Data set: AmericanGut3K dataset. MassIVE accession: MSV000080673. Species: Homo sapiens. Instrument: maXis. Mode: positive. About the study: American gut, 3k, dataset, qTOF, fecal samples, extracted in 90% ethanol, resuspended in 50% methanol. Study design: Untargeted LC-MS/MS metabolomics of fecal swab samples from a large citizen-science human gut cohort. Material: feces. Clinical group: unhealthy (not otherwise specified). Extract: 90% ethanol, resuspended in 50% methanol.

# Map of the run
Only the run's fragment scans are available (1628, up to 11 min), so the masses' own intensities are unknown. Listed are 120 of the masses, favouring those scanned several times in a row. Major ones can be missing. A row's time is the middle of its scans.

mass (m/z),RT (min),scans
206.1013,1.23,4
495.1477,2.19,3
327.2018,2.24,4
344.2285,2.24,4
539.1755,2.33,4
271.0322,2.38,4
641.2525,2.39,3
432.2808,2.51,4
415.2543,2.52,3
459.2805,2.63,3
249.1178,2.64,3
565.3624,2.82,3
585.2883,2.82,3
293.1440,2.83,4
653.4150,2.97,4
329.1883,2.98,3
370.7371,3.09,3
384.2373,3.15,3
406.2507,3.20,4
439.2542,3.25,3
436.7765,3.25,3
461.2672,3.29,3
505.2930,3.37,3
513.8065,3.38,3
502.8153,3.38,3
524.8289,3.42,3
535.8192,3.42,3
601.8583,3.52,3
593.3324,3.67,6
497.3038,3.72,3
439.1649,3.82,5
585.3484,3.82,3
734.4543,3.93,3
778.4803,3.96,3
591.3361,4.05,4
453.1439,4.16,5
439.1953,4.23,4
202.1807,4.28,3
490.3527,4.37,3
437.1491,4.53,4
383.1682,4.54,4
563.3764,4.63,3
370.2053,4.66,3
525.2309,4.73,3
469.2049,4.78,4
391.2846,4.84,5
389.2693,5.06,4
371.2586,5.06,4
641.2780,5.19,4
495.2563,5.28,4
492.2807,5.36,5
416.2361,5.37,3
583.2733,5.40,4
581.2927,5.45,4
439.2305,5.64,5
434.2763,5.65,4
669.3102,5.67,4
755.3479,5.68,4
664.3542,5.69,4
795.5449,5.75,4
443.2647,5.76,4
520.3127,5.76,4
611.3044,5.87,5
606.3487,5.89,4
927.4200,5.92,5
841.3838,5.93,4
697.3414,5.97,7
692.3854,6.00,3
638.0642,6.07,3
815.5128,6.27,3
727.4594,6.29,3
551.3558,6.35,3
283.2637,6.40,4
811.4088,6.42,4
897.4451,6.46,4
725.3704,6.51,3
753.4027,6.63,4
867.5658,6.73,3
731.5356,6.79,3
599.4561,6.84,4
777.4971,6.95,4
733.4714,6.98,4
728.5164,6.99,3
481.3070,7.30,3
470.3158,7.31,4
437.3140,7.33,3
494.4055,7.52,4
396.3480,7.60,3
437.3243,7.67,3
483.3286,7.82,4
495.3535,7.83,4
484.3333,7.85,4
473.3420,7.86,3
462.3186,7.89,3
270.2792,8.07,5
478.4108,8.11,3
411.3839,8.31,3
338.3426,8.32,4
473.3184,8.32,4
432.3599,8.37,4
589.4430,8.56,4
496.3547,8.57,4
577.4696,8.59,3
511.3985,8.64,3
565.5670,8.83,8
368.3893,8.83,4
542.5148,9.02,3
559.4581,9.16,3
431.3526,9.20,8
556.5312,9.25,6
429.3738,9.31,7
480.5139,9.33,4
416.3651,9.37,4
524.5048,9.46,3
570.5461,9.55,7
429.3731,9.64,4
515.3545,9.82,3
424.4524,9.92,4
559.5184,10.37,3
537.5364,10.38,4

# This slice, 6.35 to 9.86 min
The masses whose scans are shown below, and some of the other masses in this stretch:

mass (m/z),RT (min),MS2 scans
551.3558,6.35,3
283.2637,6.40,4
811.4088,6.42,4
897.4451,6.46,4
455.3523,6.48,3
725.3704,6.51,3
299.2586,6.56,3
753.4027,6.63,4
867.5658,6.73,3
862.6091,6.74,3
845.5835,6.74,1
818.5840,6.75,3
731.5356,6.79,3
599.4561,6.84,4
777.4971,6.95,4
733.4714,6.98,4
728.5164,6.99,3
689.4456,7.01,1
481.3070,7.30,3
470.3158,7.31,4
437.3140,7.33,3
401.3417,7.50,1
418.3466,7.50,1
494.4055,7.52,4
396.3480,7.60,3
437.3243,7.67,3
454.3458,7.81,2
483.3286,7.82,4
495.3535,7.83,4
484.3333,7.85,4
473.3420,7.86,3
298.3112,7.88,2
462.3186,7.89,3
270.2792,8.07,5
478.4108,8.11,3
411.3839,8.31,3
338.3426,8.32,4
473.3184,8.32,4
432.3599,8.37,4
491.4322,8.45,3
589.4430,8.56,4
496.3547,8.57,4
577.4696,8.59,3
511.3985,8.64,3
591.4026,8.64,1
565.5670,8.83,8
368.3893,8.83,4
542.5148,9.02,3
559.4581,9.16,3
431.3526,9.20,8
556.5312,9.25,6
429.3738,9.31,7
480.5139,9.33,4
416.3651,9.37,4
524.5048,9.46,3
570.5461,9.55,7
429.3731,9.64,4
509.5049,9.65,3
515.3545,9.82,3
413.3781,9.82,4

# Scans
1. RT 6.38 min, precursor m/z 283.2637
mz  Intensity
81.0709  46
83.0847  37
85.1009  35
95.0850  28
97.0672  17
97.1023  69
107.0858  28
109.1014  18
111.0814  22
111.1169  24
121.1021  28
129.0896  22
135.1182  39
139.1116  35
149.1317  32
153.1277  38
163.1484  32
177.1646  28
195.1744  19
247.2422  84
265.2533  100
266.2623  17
Composition C18H35O2+; not identified further. (p = 1.00)

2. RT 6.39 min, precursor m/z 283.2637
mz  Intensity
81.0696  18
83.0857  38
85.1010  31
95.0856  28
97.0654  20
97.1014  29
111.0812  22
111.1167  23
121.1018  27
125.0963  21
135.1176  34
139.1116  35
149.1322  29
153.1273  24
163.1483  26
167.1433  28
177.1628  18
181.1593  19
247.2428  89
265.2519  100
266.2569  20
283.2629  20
Composition C18H35O2+; not identified further. (p = 1.00)

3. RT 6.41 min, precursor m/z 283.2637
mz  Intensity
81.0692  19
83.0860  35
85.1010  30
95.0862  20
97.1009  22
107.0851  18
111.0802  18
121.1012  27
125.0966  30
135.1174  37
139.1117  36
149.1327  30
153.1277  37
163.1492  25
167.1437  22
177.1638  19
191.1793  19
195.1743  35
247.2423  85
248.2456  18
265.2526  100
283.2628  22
Fragments: 265.2526 C18H33O+, 247.2423 C18H31+. Composition C18H35O2+; not identified further. (p = 1.00)

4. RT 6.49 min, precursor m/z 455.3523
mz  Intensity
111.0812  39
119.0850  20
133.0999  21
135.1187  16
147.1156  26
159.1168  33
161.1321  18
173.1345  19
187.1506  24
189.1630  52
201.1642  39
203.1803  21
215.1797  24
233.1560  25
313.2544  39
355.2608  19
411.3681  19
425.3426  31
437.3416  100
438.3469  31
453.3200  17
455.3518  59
Composition C30H47O3+; not identified further. (p = 1.00)

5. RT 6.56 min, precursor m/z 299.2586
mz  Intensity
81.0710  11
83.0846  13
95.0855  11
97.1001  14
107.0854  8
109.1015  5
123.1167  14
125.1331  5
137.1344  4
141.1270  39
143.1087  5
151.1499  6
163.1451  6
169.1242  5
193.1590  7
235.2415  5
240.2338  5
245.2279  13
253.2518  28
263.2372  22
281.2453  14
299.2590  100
Composition C18H35O3+; not identified further. (p = 1.00)

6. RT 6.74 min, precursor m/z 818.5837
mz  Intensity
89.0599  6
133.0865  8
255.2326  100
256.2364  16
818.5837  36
[M+NH4]+ of C40H80O15; probably CCCCCCCCCCCCCC(=O)OCCOCCOCCOCCOCCOCCOCCOCCOCCOCCOCCOCCOCCO or a near isomer. (p = 0.78)

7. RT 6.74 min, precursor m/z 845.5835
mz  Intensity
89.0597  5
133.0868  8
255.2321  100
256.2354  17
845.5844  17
Peaks explained: 255.2321 C16H31O2+, 89.0597 C4H9O2+. [M+H]+ of C42H84O16; a weak lead is CCCCCCCCCCCCCC(=O)OCCOCCOCCOCCOCCOCCOCCOCCOCCOCCOCCOCCOCCOCCO or something close to it. (p = 0.62)

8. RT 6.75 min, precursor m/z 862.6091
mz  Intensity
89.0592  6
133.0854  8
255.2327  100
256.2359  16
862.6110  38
Elutes with scan 7, and the two masses fit one molecule, C42H84O16, as [M+H]+ there and [M+NH4]+ here. [M+NH4]+ of C42H84O16; probably CCCCCCCCCCCCCC(=O)OCCOCCOCCOCCOCCOCCOCCOCCOCCOCCOCCOCCOCCOCCO or a near isomer. (p = 0.78)

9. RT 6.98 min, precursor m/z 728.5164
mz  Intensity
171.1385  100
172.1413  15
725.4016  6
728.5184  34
Likely formula C36H70O13 ([M+NH4]+, ion C36H74NO13+). (p = 0.96).
Possible structures for C36H70O13 [M+NH4]+ (probability):
  CCCCCCCC(=O)OCCOCCOCCOCCOCCOCCOCCOCCOCCOCCOC(=O)CCCCCCC (45%)
  CCCCCCCC(=O)OCCOCCOCCOCCOCCOCCOCCOCCOCCOCCOC(=O)C(CC)CCCC (15%)
  CCCCC(CC)C(=O)OCCOCCOCCOCCOCCOCCOCCOCCOCCOCCOC(=O)C(CC)CCCC (4%)
  something else (36%)

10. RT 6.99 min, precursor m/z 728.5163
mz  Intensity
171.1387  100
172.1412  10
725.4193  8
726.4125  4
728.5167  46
Likely formula C36H70O13 ([M+NH4]+, ion C36H74NO13+). (p = 0.97).
Possible structures for C36H70O13 [M+NH4]+ (probability):
  CCCCCCCC(=O)OCCOCCOCCOCCOCCOCCOCCOCCOCCOCCOC(=O)CCCCCCC (45%)
  CCCCCCCC(=O)OCCOCCOCCOCCOCCOCCOCCOCCOCCOCCOC(=O)C(CC)CCCC (15%)
  CCCCC(CC)C(=O)OCCOCCOCCOCCOCCOCCOCCOCCOCCOCCOC(=O)C(CC)CCCC (4%)
  something else (36%)

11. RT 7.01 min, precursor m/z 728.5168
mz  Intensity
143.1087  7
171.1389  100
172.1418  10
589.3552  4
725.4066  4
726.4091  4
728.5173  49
Likely formula C36H70O13 ([M+NH4]+, ion C36H74NO13+). (p = 0.96).
Possible structures for C36H70O13 [M+NH4]+ (probability):
  CCCCCCCC(=O)OCCOCCOCCOCCOCCOCCOCCOCCOCCOCCOC(=O)CCCCCCC (45%)
  CCCCCCCC(=O)OCCOCCOCCOCCOCCOCCOCCOCCOCCOCCOC(=O)C(CC)CCCC (15%)
  CCCCC(CC)C(=O)OCCOCCOCCOCCOCCOCCOCCOCCOCCOCCOC(=O)C(CC)CCCC (4%)
  something else (36%)

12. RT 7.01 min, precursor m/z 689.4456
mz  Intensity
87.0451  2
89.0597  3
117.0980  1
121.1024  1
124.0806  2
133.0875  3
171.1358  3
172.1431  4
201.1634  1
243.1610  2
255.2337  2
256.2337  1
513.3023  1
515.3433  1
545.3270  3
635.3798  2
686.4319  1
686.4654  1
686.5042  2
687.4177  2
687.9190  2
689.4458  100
By mass alone: 121.1024 C9H13+, 89.0597 C4H9O2+, 87.0451 C4H7O2+.

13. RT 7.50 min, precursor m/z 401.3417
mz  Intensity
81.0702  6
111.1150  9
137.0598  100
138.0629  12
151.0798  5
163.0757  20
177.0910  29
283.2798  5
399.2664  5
Peaks explained: 177.0910 C11H13O2+, 137.0598 C8H9O2+. Composition C27H45O2+; not identified further. (p = 0.99) Likely class: Prenol lipids.

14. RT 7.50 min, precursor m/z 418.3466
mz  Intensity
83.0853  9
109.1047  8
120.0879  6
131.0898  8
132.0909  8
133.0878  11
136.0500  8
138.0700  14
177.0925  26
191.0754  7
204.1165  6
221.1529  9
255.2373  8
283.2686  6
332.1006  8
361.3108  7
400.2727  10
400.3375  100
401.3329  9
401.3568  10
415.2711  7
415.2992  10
Mass differences fit H2O to 400.3375. By mass alone: 83.0853 C6H11+.

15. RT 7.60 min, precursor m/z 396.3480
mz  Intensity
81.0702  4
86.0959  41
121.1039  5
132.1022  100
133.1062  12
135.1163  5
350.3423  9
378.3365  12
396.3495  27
Characteristic ions: 86.0959 leucine/isoleucine immonium. C24H45NO3, [M+H]+: FA 18:1 amide of leucine or an isomer (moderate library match). Double-bond position and branching are not determined.

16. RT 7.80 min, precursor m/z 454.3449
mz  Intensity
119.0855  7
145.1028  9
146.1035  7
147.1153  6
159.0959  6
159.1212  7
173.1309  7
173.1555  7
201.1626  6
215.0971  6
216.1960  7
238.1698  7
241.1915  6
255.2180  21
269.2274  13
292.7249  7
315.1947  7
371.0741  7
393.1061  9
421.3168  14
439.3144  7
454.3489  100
By mass alone: 119.0855 C9H11+.

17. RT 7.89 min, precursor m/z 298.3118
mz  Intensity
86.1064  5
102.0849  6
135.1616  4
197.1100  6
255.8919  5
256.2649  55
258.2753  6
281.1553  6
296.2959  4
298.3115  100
Likely formula C19H39NO ([M+H]+, ion C19H40NO+). (p = 0.92) Likely class: Fatty Acyls.

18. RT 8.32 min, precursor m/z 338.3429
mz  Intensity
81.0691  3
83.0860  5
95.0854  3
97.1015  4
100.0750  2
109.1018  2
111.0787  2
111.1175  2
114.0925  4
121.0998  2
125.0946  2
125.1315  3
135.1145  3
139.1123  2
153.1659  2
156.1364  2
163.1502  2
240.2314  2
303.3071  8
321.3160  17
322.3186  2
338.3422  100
Likely formula C22H43NO ([M+H]+, ion C22H44NO+). (p = 0.97) Likely class: Fatty Acyls.

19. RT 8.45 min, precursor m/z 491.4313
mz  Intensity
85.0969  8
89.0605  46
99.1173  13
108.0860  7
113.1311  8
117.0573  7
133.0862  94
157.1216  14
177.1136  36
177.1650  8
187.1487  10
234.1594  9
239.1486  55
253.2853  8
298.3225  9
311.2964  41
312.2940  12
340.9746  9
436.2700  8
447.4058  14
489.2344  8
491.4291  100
Fragment formulas: 447.4058 C26H55O5+, 239.1486 C10H23O6+, 157.1216 C9H17O2+, 99.1173 C7H15+. Likely formula C28H58O6 ([M+H]+, ion C28H59O6+). (p = 0.97).
Possible structures for C28H58O6 [M+H]+ (probability):
  2-[2-[2-[2-(2-octadecoxyethoxy)ethoxy]ethoxy]ethoxy]ethanol, CCCCCCCCCCCCCCCCCCOCCOCCOCCOCCOCCO (44%)
  something else (56%)

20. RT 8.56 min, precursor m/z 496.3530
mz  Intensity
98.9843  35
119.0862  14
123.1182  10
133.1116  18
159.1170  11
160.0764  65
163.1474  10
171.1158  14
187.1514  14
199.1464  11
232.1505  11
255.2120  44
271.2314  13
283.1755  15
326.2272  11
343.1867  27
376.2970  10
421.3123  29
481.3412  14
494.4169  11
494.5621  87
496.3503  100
By mass alone: 159.1170 C12H15+, 119.0862 C9H11+.

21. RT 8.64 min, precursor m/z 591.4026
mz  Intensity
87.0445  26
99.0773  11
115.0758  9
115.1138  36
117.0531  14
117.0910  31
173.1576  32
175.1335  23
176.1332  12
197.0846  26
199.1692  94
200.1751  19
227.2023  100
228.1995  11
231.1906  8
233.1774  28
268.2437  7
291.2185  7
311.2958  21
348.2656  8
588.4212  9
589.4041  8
By mass alone: 115.0758 C6H11O2+, 87.0445 C4H7O2+.

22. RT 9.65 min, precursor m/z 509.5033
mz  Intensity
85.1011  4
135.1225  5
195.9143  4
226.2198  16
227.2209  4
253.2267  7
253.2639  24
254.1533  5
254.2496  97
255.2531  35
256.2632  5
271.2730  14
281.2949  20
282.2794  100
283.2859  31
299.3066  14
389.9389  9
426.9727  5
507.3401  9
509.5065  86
Likely formula C32H64N2O2 ([M+H]+, ion C32H65N2O2+). (p = 0.93). Likely class: Fatty Acyls.
Possible structures for C32H64N2O2 [M+H]+ (probability):
  N-[2-(tetradecanoylamino)ethyl]hexadecanamide, CCCCCCCCCCCCCCCC(=O)NCCNC(=O)CCCCCCCCCCCCC (50%)
  something else (50%)

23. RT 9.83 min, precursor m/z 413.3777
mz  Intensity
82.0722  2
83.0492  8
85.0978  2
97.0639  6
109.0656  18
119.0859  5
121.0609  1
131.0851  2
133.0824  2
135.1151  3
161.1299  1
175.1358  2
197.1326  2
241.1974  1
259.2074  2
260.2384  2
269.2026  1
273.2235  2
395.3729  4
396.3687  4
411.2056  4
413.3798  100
Fragment formulas: 109.0656 C7H9O+, 83.0492 C5H7O+. Composition C29H49O+; not identified further. (p = 0.98). Likely class: Steroids and steroid derivatives.
Possible structures for C29H48O [M+H]+ (probability):
  CCC1CC2=CC(=O)CCC2(C)C2CCC3(C)C(C(C)CCCC(C)C)CCC3C12 (11%)
  CC(C)CCCC(C)C1CCC2C3C(CCC12C)C1(C)CCC(=O)C=C1CC3(C)C (9%)
  something else (80%)

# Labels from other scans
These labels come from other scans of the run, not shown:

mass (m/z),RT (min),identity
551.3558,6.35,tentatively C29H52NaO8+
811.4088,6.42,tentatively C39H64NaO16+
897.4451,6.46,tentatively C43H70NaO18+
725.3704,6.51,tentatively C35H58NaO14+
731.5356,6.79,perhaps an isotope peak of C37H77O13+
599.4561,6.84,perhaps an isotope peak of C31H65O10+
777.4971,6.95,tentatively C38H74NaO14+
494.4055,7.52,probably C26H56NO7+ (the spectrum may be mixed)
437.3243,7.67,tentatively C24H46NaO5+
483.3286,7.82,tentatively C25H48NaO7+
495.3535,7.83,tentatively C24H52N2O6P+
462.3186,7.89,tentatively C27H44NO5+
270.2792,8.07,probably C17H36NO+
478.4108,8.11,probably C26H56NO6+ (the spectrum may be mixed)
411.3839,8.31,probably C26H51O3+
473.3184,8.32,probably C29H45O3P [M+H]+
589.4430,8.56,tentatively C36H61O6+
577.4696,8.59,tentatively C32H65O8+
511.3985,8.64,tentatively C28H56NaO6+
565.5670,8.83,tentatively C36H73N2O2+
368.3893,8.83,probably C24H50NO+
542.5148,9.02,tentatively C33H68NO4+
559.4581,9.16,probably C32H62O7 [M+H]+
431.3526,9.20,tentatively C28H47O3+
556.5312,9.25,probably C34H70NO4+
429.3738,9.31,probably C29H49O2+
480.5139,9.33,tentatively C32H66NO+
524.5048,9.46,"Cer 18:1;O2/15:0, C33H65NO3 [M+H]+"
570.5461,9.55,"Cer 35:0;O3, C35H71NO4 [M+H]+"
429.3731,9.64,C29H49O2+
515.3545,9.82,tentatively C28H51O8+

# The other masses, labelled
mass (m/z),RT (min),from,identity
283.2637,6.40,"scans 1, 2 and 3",C18H35O2+
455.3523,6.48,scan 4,C30H47O3+
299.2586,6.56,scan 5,C18H35O3+
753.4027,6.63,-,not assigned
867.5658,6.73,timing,"probably [M+Na]+ of the molecule that gives 862.6091 (C42H84O16), usually a lab contaminant"
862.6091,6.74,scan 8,"likely CCCCCCCCCCCCCC(=O)OCCOCCOCCOCCOCCOCCOCCOCCOCCOCCOCCOCCOCCOCCO or an isomer, C42H84O16 [M+NH4]+, usually a lab contaminant"
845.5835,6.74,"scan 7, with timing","probably [M+H]+ of the molecule that gives 862.6091 (C42H84O16), usually a lab contaminant"
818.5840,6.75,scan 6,"likely CCCCCCCCCCCCCC(=O)OCCOCCOCCOCCOCCOCCOCCOCCOCCOCCOCCOCCOCCO or an isomer, C40H80O15 [M+NH4]+, usually a lab contaminant"
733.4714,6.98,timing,probably [M+Na]+ of the molecule that gives 728.5164 (C36H70O13)
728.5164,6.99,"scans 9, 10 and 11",probably C36H70O13 [M+NH4]+
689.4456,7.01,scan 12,not assigned
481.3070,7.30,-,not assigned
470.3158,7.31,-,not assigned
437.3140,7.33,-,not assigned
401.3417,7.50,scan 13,C27H45O2+
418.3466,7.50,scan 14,not assigned
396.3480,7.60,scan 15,"tentatively FA 18:1 amide of leucine or an isomer, C24H45NO3 [M+H]+"
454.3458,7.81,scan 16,not assigned
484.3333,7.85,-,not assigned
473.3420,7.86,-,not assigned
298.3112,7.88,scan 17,probably C19H39NO [M+H]+
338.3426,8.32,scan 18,probably C22H43NO [M+H]+
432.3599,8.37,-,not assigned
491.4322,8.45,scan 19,probably C28H58O6 [M+H]+
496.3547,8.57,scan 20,not assigned
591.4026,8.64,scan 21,not assigned
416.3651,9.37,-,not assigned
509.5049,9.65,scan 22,probably C32H64N2O2 [M+H]+
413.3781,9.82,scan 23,C29H49O+

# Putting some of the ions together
- At 6.74 min, 3 masses probably come from one molecule, likely CCCCCCCCCCCCCC(=O)OCCOCCOCCOCCOCCOCCOCCOCCOCCOCCOCCOCCOCCOCCO or an isomer (C42H84O16), usually a lab contaminant: 862.6091 [M+NH4]+, 845.5835 [M+H]+ and 867.5658 [M+Na]+.
- At 6.99 min, 2 masses probably come from one molecule, C36H70O13: 728.5164 [M+NH4]+ and 733.4714 [M+Na]+.